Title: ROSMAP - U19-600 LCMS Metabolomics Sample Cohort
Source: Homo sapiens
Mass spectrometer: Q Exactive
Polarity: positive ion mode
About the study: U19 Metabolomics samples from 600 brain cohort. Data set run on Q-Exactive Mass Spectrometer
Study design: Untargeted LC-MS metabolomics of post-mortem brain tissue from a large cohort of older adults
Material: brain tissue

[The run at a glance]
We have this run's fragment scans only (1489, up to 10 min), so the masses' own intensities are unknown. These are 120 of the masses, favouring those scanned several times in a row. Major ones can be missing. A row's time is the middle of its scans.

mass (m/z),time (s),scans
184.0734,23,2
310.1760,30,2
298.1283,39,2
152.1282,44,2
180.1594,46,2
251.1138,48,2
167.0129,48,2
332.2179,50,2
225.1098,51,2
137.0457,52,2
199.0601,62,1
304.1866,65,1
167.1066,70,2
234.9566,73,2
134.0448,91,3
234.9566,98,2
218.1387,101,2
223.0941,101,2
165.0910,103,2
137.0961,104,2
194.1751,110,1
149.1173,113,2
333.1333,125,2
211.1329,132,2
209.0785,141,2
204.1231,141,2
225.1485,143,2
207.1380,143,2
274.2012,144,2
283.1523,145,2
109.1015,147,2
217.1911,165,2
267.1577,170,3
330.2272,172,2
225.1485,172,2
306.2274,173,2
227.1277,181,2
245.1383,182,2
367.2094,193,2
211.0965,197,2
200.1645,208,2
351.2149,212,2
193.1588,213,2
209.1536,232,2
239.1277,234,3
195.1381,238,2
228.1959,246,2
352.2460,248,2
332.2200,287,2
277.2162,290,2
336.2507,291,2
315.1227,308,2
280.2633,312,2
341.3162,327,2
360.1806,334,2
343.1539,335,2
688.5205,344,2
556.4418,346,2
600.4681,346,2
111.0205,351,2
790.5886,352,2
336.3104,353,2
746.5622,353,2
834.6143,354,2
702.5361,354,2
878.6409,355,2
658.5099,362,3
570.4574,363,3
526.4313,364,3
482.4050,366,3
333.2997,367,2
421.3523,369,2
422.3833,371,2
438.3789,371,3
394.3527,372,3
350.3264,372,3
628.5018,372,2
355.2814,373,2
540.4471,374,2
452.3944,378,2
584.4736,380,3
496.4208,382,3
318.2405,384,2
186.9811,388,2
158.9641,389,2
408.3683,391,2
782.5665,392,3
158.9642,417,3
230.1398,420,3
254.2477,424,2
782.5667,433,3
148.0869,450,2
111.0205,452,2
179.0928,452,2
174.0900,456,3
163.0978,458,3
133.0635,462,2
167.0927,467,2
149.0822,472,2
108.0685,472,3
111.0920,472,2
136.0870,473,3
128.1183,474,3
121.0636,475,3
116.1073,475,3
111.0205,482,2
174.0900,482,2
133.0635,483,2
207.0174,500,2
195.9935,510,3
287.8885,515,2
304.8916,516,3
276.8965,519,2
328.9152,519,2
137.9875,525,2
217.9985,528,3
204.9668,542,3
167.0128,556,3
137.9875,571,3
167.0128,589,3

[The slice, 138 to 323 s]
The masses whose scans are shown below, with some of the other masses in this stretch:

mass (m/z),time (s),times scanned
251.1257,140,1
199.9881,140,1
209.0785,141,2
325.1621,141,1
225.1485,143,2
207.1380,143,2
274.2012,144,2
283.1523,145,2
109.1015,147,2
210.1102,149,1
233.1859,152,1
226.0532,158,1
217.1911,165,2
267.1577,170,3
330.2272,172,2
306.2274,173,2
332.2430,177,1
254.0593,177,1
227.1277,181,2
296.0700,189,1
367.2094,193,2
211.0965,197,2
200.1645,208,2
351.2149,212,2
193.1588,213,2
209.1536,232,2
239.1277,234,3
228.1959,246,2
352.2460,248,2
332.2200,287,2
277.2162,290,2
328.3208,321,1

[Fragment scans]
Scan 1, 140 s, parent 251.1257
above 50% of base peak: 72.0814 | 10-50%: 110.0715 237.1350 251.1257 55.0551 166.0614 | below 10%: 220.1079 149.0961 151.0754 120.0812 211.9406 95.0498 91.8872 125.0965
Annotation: Ion formula probably C12H20NaO4+. A better scan would help confirm this. Some main peaks are unassigned, so the spectrum may be mixed.

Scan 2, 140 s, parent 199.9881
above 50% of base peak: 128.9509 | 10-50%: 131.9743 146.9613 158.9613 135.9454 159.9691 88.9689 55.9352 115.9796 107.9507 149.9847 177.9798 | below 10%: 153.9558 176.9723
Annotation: Likely inorganic or metal-containing ion.

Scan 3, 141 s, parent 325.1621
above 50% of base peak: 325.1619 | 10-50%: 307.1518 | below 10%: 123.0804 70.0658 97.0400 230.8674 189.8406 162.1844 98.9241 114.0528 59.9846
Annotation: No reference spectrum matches. Tentative formulas, best first: C13H21N6O4+, score 0.57. The first would be C13H20N6O4 as [M+H]+. Assuming C13H21N6O4+: fragments: 307.1518 C13H19N6O3+, 123.0804 C8H11O+, 97.0400 C4H5N2O+, 70.0658 C4H8N+. Neutral losses: H2O to 307.1518.

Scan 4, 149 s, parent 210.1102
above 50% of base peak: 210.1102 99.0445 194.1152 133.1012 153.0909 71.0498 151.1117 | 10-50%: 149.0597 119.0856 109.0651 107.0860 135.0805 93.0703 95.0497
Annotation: Composition C9H17NNaO3+; not identified further. This ion alone may not settle the call.
Peak formulas, by exact mass: 71.0498 C4H7O+; 93.0703 C7H9+; 95.0497 C6H7O+; 99.0445 C5H7O2+; 107.0860 C8H11+; 109.0651 C7H9O+; 119.0856 C9H11+; 135.0805 C9H11O+; 153.0909 C9H13O2+; 210.1102 precursor

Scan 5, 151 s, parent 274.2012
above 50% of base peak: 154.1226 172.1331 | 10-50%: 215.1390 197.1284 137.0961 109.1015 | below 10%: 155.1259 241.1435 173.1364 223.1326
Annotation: Composition C14H28NO4+; not identified further.
Peak formulas, by exact mass: 109.1015 C8H13+; 137.0961 C9H13O+; 154.1226 C9H16NO+; 172.1331 C9H18NO2+

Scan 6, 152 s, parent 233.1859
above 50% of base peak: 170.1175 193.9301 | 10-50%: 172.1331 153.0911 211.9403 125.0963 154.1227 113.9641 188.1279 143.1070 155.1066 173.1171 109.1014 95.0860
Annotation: Composition C11H25N2O3+; not identified further. This ion alone may not settle the call.
Peak formulas, by exact mass: 95.0860 C7H11+; 109.1014 C8H13+; 125.0963 C8H13O+; 143.1070 C8H15O2+ loss of C3H10N2O; 154.1227 C9H16NO+; 155.1066 C9H15O2+; 170.1175 C9H16NO2+; 172.1331 C9H18NO2+ loss of C2H7NO; 173.1171 C9H17O3+ loss of C2H8N2; 188.1279 C9H18NO3+ loss of C2H7N

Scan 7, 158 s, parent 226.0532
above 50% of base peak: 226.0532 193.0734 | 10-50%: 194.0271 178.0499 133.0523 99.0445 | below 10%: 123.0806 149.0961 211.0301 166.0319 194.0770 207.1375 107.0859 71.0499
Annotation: Ion C10H12NO3S+; neutral C10H11NO3S, RDBE 6; structure open.
Peak formulas, by exact mass: 71.0499 C4H7O+; 99.0445 C5H7O2+; 107.0859 C8H11+; 123.0806 C8H11O+; 133.0523 C8H7NO+•; 166.0319 C8H8NOS+ loss of C2H4O2; 178.0499 C9H8NO3+ loss of CH4S; 193.0734 C10H11NO3+•; 194.0271 C9H8NO2S+ loss of CH4O; 211.0301 C9H9NO3S+•; 226.0532 precursor

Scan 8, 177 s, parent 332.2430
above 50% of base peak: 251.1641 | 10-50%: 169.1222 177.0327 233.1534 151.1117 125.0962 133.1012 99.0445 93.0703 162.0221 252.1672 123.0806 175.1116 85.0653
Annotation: C17H34NO5+; most likely C17H30O5 as [M+NH4]+. No structure assigned.
Peak formulas, by exact mass: 85.0653 C5H9O+; 93.0703 C7H9+; 99.0445 C5H7O2+; 123.0806 C8H11O+; 125.0962 C8H13O+; 133.1012 C10H13+; 151.1117 C10H15O+; 169.1222 C10H17O2+; 175.1116 C12H15O+; 233.1534 C15H21O2+; 251.1641 C15H23O3+

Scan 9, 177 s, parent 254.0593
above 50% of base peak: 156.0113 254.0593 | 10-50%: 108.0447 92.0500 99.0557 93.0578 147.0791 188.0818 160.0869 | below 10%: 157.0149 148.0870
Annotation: Composition C10H12N3O3S+; not identified further. Likely class: Benzene and substituted derivatives.
Peak formulas, by exact mass: 92.0500 C6H6N+; 93.0578 C6H7N+•; 99.0557 C4H7N2O+; 108.0447 C6H6NO+; 147.0791 C8H9N3+•; 148.0870 C8H10N3+; 156.0113 C6H6NO2S+ loss of C4H6N2O; 160.0869 C9H10N3+ loss of CH2O3S; 188.0818 C10H10N3O+ loss of H2O2S; 254.0593 precursor

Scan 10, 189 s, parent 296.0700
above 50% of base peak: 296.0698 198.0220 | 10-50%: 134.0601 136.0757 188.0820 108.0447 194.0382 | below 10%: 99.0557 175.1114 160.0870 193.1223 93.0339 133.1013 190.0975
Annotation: Tentative: Acetyl-sulfamethoxazole (C12H13N3O4S, [M+H]+), CC(=O)Nc1ccc(S(=O)(=O)Nc2cc(C)on2)cc1, or a close isomer. Class: Benzenoids / Benzene and substituted derivatives.
Peak formulas, by exact mass: 93.0339 C6H5O+; 99.0557 C4H7N2O+; 108.0447 C6H6NO+; 134.0601 C8H8NO+; 136.0757 C8H10NO+; 160.0870 C9H10N3+; 188.0820 C10H10N3O+; 190.0975 C10H12N3O+; 194.0382 C8H8N3OS+; 198.0220 C8H8NO3S+ loss of C4H6N2O; 296.0698 precursor

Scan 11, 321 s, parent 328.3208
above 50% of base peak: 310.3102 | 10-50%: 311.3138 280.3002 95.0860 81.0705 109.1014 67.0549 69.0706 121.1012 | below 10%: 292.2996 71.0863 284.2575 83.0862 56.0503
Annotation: C20H42NO2+; most likely C20H41NO2 as [M+H]+. No structure assigned. Likely class: Organooxygen compounds.
Peak formulas, by exact mass: 56.0503 C3H6N+; 67.0549 C5H7+; 69.0706 C5H9+; 71.0863 C5H11+; 81.0705 C6H9+; 83.0862 C6H11+; 95.0860 C7H11+; 109.1014 C8H13+; 121.1012 C9H13+; 280.3002 C19H38N+ loss of CH4O2; 310.3102 C20H40NO+ loss of H2O

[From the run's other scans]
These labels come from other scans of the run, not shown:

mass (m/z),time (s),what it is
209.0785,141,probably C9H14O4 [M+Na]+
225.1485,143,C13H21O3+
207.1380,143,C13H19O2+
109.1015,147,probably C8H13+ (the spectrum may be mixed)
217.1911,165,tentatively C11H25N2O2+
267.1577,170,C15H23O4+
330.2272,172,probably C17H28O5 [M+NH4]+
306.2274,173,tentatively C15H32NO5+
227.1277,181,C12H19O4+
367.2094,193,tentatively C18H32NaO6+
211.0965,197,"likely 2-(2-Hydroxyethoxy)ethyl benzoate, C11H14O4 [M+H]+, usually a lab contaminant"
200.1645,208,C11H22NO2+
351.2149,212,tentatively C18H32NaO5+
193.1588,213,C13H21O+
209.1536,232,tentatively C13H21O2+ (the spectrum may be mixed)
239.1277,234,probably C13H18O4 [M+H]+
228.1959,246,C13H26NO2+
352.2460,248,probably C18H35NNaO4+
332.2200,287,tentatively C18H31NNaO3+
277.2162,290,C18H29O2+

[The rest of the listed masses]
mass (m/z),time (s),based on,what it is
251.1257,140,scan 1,tentatively C12H20NaO4+ (the spectrum may be mixed)
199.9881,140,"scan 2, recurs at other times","probably an inorganic or metal-containing ion (perhaps background, or a peak's tail)"
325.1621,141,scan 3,not assigned
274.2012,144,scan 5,C14H28NO4+
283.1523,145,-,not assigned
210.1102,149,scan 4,probably C9H17NNaO3+
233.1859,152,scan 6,probably C11H25N2O3+
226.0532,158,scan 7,C10H12NO3S+
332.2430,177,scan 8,probably C17H30O5 [M+NH4]+
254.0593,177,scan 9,C10H12N3O3S+
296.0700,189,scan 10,"tentatively Acetyl-sulfamethoxazole or an isomer, C12H13N3O4S [M+H]+"
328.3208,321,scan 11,probably C20H41NO2 [M+H]+